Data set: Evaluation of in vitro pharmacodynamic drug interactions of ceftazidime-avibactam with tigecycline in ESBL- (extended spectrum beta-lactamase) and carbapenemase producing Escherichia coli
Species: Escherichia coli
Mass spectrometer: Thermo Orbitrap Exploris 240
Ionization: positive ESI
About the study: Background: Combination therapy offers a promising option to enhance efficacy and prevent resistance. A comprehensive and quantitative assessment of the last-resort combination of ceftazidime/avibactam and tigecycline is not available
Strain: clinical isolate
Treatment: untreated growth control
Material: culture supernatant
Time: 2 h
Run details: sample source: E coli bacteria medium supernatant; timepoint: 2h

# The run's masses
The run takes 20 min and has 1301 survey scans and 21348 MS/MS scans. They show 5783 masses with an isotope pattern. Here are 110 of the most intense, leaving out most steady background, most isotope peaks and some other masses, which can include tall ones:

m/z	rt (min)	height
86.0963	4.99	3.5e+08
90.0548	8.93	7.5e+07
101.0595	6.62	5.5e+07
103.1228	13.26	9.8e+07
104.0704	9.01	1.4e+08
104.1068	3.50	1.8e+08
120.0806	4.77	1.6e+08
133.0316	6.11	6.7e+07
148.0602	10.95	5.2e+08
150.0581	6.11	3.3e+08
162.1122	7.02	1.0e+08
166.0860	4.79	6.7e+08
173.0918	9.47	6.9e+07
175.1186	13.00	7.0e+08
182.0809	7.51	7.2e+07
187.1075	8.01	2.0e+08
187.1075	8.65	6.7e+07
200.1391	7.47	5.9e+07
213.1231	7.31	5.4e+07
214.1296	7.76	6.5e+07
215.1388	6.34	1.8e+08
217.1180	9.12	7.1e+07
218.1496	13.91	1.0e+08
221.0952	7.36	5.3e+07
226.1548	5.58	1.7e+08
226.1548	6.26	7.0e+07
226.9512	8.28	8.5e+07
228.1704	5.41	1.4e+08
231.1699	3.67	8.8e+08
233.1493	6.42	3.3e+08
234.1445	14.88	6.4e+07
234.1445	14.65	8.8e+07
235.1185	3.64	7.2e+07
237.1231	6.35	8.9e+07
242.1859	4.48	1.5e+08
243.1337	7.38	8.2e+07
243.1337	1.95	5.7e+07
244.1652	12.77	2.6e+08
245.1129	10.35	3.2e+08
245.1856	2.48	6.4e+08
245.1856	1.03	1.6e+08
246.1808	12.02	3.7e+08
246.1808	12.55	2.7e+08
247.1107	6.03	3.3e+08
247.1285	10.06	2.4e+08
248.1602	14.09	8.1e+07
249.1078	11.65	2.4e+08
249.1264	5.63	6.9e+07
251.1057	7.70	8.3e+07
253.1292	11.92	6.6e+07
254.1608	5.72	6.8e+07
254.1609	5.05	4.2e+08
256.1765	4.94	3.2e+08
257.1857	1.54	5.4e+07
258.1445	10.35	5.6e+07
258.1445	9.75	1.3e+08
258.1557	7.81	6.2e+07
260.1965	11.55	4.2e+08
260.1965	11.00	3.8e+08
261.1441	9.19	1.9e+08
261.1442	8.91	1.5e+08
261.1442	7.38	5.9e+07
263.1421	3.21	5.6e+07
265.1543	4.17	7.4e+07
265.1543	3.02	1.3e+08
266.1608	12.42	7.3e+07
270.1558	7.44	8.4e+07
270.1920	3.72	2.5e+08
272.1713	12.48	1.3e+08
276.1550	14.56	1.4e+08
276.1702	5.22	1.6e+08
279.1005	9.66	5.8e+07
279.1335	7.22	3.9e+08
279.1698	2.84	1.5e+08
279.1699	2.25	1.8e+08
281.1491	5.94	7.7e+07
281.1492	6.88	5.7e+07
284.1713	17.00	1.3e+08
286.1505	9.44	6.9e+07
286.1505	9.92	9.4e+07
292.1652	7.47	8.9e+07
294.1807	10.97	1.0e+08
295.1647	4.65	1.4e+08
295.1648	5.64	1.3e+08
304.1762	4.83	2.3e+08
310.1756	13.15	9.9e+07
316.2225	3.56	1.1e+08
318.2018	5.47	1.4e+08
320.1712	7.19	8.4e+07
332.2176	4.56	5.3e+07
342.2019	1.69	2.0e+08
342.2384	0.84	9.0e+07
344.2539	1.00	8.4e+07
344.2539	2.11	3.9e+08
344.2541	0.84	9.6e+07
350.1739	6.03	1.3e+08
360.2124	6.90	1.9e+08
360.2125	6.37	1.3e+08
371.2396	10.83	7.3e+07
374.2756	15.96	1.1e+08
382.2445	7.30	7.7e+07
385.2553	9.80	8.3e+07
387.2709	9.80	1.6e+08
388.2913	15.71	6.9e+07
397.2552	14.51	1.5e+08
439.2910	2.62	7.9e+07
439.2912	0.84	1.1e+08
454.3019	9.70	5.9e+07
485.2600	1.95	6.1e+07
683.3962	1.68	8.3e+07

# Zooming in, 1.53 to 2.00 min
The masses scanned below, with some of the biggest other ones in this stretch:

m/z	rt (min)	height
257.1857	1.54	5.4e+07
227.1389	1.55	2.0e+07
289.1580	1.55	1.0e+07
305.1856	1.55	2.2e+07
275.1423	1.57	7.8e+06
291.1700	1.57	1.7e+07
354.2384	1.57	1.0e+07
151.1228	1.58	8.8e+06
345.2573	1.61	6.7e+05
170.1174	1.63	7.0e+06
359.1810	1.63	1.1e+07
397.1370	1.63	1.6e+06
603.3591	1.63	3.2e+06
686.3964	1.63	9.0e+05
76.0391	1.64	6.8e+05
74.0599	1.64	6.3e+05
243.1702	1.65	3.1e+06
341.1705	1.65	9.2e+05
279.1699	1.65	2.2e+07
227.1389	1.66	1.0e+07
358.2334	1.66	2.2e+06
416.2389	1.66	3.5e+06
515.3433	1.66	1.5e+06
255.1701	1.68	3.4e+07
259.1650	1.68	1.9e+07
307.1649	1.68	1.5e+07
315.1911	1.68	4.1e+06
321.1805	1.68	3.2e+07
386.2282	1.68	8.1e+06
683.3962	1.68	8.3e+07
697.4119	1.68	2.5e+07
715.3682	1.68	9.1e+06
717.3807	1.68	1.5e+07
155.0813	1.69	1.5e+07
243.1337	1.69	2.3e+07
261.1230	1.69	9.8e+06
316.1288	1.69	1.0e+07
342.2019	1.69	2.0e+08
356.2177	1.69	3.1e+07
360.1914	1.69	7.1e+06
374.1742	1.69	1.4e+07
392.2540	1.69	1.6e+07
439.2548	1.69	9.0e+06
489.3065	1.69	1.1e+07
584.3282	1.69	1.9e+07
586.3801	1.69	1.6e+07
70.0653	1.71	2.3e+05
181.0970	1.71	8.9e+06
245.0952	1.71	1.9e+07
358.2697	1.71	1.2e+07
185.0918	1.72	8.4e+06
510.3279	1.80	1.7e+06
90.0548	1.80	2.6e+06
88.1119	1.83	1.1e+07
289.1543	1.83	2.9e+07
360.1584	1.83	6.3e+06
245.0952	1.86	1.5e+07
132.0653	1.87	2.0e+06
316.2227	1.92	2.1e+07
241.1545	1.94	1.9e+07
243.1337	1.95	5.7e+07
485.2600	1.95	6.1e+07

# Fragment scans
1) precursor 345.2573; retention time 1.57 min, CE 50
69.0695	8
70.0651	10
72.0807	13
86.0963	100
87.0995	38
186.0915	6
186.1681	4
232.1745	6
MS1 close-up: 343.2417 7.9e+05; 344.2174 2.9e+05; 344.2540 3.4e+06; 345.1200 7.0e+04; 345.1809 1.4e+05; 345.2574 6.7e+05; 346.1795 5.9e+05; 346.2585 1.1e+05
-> [M+H]+ of C17H33N3O4; a weak lead is Leu-Ile-Val, CCC(C)C(NC(=O)C(N)CC(C)C)C(=O)NC(C(=O)O)C(C)C or something close to it. What was isolated is the M+1 isotope of that ion. (p = 0.51)

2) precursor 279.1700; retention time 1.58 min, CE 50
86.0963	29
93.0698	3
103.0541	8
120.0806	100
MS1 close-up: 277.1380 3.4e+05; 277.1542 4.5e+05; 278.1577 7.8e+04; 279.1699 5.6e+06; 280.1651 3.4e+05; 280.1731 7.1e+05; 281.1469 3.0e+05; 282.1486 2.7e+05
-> Assigned product ions: 120.0806 C8H10N+, 86.0963 C5H12N+. [M+H]+ of C15H22N2O3; a weak lead is H-Phe-Leu-OH, CC(C)CC(NC(=O)C(N)Cc1ccccc1)C(=O)O or something close to it. (p = 0.55) Likely class: Carboxylic acids and derivatives.

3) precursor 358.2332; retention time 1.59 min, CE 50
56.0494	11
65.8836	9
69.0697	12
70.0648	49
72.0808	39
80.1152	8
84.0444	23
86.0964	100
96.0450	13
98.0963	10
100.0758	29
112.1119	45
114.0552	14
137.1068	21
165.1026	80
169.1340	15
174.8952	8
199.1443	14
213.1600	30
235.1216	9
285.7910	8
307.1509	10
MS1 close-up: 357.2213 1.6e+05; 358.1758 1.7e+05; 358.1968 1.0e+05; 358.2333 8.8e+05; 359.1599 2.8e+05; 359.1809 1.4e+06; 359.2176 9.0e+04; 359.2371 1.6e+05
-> Peaks explained: 165.1026 C9H13N2O+, 112.1119 C7H14N+, 86.0964 C5H12N+, 70.0648 C4H8N+. Ion C17H32N3O5+, likely [M+H]+ of C17H31N3O5; structure open. (p = 0.73)

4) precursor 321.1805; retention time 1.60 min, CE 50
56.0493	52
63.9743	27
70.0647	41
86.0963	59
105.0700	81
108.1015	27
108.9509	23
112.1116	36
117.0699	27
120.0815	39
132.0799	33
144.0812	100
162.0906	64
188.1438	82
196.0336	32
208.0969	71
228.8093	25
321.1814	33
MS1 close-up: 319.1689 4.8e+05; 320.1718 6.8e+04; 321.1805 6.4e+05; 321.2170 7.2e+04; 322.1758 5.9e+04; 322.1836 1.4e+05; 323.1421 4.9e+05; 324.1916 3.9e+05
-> Fragment formulas: 188.1438 C13H18N+, 144.0812 C10H10N+. Ion formula probably C17H25N2O4+. (p = 0.85) Likely class: Carboxylic acids and derivatives.

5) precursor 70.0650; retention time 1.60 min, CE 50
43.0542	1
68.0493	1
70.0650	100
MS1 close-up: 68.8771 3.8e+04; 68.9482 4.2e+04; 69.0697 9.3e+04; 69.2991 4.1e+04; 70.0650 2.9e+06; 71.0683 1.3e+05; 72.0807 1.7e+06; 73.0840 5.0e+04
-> Losses from the precursor: HCN to 43.0542. The ion is C4H8N+. (p = 0.99)

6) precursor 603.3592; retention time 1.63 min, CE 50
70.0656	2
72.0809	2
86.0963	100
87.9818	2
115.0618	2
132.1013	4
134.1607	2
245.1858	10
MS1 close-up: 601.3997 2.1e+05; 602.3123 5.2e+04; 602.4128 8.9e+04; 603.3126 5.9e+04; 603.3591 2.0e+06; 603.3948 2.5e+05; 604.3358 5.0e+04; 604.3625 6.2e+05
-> Small ions: 86.0963 C5H12N+. Candidate ion formulas, none certain: C28H51N4O10+ 0.15.

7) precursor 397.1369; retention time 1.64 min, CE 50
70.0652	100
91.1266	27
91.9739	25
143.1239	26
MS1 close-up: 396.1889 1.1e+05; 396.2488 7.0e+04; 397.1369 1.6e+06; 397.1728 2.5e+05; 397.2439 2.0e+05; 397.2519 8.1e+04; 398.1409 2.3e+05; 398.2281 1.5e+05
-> Ion C16H26KN2O7+, likely [M+K]+ of C16H26N2O7; structure open. This ion alone may not settle the call. (p = 0.77)

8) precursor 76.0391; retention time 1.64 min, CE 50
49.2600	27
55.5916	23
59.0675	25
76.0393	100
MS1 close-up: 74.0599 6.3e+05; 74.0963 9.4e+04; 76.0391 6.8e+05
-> Ion formula probably C2H6NO2+. A better scan would help confirm this.

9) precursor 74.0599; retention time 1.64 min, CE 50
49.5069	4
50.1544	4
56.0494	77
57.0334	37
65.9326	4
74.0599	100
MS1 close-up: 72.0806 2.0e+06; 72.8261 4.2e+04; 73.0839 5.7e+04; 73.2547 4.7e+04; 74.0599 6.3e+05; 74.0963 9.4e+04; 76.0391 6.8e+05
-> Losses from the precursor: NH3 to 57.0334, H2O to 56.0494. Fragments: 57.0334 C3H5O+, 56.0494 C3H6N+. Ion C3H8NO+, likely [M+H]+ of C3H7NO; structure open. (p = 0.77).
Structure candidates for C3H7NO [M+H]+, most likely first: 28% 2-aminoprop-2-en-1-ol, C=C(N)CO; 14% Propanamide, CCC(N)=O; 9% Aminoacetone, CC(=O)CN; 9% N-Methylacetamide, CNC(C)=O; 40% not listed

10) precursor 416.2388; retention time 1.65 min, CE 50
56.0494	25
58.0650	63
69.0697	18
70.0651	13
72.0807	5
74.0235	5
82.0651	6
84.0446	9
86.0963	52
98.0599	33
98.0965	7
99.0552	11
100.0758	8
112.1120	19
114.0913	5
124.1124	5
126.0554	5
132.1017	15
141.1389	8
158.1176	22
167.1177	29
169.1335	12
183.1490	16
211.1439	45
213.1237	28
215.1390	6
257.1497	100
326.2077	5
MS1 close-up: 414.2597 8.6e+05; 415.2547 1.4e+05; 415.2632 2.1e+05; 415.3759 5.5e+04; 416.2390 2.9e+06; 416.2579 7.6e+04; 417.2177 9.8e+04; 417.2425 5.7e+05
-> Fragment formulas: 257.1497 C12H21N2O4+, 211.1439 C11H19N2O2+, 86.0963 C5H12N+, 58.0650 C3H8N+. Ion formula probably C19H34N3O7+. (p = 0.55)

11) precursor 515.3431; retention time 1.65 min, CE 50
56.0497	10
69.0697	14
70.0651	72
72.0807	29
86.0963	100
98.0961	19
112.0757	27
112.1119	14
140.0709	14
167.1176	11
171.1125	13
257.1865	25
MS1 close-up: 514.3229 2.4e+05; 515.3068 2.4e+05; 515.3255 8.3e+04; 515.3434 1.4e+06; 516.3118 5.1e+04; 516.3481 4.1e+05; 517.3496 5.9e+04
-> Small ions: 112.0757 C6H10NO+, 98.0961 C6H12N+, 86.0963 C5H12N+, 72.0807 C4H10N+, 70.0651 C4H8N+. Candidate ion formulas, none certain: C25H47N4O7+ 0.39.

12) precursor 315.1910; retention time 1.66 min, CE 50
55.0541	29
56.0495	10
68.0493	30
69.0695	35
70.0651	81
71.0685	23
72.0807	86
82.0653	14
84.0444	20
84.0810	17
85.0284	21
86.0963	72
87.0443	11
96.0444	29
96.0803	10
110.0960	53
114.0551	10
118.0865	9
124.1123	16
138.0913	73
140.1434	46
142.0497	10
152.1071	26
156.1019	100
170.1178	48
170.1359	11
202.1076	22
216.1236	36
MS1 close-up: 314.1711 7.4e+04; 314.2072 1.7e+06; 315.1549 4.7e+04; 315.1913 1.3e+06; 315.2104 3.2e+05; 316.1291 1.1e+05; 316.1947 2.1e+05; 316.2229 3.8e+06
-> Peaks explained: 156.1019 C8H14NO2+, 138.0913 C8H12NO+, 110.0960 C7H12N+, 86.0963 C5H12N+, 72.0807 C4H10N+, 70.0651 C4H8N+. Ion formula probably C15H27N2O5+. (p = 0.65)

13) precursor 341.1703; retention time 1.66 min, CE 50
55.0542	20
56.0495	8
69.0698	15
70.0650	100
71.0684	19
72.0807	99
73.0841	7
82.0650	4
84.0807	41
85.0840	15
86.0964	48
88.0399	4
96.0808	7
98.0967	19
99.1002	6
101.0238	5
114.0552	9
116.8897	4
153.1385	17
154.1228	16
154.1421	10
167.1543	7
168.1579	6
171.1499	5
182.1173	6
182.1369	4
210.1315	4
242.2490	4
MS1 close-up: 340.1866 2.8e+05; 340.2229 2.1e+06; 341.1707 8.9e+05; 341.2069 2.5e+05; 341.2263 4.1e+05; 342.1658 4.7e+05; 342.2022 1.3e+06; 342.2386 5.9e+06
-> Peaks explained: 72.0807 C4H10N+, 70.0650 C4H8N+. Ion formula probably C16H25N2O6+. (p = 0.70)

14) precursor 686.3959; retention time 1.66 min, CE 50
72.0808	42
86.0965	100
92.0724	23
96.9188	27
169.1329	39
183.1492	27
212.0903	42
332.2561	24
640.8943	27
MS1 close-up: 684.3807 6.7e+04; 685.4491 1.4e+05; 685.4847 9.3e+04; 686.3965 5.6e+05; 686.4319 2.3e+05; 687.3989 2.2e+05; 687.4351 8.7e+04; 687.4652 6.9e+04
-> Small ions: 169.1329 C9H17N2O+, 86.0965 C5H12N+, 72.0808 C4H10N+. Candidate ion formulas, none certain: C32H56N5O11+ 0.19.

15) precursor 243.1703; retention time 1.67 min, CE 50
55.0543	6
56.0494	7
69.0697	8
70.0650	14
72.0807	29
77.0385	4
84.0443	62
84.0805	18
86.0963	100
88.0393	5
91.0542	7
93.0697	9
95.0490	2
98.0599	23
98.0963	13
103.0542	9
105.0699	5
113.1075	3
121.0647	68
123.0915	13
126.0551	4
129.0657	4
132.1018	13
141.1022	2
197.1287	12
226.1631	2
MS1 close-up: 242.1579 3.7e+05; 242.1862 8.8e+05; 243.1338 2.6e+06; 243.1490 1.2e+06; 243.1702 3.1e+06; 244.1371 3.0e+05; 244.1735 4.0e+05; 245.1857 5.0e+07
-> Assigned ions: 121.0647 C8H9O+, 86.0963 C5H12N+, 84.0443 C4H6NO+. Ion formula probably C12H23N2O3+. (p = 0.53) The spectrum may be mixed.

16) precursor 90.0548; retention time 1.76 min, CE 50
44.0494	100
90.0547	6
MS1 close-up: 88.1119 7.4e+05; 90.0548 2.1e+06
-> The ion is C3H8NO2+. (p = 1.00)

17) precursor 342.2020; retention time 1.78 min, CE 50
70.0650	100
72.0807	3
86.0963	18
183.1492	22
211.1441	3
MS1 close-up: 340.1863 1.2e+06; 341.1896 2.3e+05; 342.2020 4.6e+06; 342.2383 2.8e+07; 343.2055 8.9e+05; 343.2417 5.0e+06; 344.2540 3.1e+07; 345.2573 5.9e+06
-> Assigned ions: 183.1492 C10H19N2O+, 86.0963 C5H12N+, 70.0650 C4H8N+. Ion C16H28N3O5+, likely [M+H]+ of C16H27N3O5; structure open. (p = 0.98)

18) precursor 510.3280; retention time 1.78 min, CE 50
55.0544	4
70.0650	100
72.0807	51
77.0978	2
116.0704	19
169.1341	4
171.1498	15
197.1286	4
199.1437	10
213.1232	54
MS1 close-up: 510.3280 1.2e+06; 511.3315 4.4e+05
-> Assigned ions: 213.1232 C10H17N2O3+, 116.0704 C5H10NO2+, 72.0807 C4H10N+, 70.0650 C4H8N+. The ion is C25H44N5O6+. (p = 1.00) Likely class: Polypeptides.

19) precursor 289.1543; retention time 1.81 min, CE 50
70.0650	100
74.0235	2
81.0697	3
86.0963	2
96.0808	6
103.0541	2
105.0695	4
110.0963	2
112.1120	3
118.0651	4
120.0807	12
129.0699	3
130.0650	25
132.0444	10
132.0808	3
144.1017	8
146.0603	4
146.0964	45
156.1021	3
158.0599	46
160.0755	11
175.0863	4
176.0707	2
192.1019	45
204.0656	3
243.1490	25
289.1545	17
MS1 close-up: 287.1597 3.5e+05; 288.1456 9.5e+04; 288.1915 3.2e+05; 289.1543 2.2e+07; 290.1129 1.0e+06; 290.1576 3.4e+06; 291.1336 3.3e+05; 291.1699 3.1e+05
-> Peaks explained: 192.1019 C11H14NO2+, 158.0599 C10H8NO+, 70.0650 C4H8N+. Ion C16H21N2O3+, likely [M+H]+ of C16H20N2O3; structure open. (p = 0.93)

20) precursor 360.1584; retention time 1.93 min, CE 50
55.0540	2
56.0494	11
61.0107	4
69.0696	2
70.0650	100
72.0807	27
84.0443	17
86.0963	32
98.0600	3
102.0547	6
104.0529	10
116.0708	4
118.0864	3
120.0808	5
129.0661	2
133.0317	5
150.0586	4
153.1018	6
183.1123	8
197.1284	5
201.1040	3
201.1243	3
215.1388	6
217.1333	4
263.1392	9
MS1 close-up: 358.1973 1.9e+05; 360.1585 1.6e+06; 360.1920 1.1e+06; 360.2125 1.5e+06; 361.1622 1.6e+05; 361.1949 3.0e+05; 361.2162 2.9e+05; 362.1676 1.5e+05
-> Fragment formulas: 104.0529 C4H10NS+, 86.0963 C5H12N+, 84.0443 C4H6NO+, 72.0807 C4H10N+, 70.0650 C4H8N+, 56.0494 C3H6N+. Ion C15H26N3O5S+, likely [M+H]+ of C15H25N3O5S; structure open. (p = 0.71) The spectrum may be mixed.

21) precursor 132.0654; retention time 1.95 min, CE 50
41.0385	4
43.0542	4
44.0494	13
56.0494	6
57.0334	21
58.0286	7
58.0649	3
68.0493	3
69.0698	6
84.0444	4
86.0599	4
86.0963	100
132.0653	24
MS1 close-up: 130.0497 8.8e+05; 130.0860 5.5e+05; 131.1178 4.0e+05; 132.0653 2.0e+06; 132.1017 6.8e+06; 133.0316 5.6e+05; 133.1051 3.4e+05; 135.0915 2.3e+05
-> Assigned ions: 86.0599 C4H8NO+, 58.0286 C2H4NO+, 57.0334 C3H5O+, 56.0494 C3H6N+, 44.0494 C2H6N+, 43.0542 C3H7+. The ion is C5H10NO3+. Much of the strong signal is not assigned to this ion. The spectrum may be mixed.

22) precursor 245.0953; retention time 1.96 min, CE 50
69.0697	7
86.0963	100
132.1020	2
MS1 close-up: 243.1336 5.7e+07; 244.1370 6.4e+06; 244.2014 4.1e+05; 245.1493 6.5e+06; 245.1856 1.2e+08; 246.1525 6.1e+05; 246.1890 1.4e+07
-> Assigned product ions: 86.0963 C5H12N+, 69.0697 C5H9+. Ion C10H17N2O3S+, likely [M+H]+ of C10H16N2O3S; structure open. (p = 0.76) The spectrum may be mixed.
Structure candidates for C10H16N2O3S [M+H]+, most likely first: 15% Cyclo(L-Pro-OMet), C[S+]([O-])CCC1NC(=O)C2CCCN2C1=O; 85% not listed

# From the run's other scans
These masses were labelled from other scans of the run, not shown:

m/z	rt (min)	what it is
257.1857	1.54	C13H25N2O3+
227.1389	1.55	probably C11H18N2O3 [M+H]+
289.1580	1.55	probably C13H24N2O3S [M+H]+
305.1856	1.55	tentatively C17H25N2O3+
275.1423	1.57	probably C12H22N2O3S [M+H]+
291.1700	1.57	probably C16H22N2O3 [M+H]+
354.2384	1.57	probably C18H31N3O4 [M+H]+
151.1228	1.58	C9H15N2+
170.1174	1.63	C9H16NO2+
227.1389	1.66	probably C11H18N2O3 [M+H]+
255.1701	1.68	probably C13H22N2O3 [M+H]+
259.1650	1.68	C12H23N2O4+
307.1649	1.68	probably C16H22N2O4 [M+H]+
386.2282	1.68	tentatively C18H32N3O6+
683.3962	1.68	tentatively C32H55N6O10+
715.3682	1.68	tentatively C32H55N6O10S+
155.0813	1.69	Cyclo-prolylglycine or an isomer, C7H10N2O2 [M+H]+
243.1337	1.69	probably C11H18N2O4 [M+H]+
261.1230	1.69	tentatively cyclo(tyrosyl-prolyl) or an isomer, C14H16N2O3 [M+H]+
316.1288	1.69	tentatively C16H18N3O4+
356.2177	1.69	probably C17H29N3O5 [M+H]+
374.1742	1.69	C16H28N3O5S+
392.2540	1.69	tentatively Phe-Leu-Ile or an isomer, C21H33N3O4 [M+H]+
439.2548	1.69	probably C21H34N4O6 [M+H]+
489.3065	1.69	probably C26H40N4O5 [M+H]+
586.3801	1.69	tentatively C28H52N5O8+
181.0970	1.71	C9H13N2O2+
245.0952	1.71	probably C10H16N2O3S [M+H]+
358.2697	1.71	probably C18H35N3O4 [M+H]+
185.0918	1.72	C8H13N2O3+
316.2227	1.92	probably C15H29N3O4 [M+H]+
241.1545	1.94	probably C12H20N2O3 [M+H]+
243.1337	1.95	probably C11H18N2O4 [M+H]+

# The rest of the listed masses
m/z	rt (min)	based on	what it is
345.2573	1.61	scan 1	perhaps an isotope peak of C17H34N3O4+
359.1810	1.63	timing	probably [M+H]+ of the molecule that gives 397.1370 (C16H26N2O7)
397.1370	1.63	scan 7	probably C16H26N2O7 [M+K]+
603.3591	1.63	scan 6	unknown
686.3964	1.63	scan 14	unknown
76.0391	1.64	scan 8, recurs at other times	tentatively C2H6NO2+ (perhaps background, or a peak's tail)
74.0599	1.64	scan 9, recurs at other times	probably C3H7NO [M+H]+ (perhaps background, or a peak's tail)
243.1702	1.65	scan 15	tentatively C12H23N2O3+ (the spectrum may be mixed)
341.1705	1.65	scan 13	tentatively C16H25N2O6+
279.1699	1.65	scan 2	tentatively H-Phe-Leu-OH or an isomer, C15H22N2O3 [M+H]+
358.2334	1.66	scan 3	probably C17H31N3O5 [M+H]+
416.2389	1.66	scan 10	tentatively C19H34N3O7+
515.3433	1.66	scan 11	unknown
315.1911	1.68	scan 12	tentatively C15H27N2O5+
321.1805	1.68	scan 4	tentatively C17H25N2O4+
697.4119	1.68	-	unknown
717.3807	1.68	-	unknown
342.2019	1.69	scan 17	probably C16H27N3O5 [M+H]+
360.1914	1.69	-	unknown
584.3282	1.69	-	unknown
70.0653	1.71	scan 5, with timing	C4H8N+, probably an in-source fragment of the molecule that gives 510.3279 (C25H44N5O6+)
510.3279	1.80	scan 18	C25H44N5O6+
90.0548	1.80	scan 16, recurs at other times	C3H8NO2+ (perhaps background, or a peak's tail)
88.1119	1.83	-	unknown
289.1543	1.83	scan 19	probably C16H20N2O3 [M+H]+
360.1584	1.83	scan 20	probably C15H25N3O5S [M+H]+ (the spectrum may be mixed)
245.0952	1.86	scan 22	probably C10H16N2O3S [M+H]+ (the spectrum may be mixed)
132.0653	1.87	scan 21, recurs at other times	probably C5H10NO3+ (the spectrum may be mixed) (perhaps background, or a peak's tail)
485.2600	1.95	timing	probably [2M+H]+ of the molecule that gives 243.1337 (C11H18N2O4)

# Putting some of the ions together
- At 1.63 min, 2 masses probably come from one molecule, C16H26N2O7: 397.1370 [M+K]+ and 359.1810 [M+H]+.
- At 1.95 min, 2 masses probably come from one molecule, C11H18N2O4: 243.1337 [M+H]+ and 485.2600 [2M+H]+.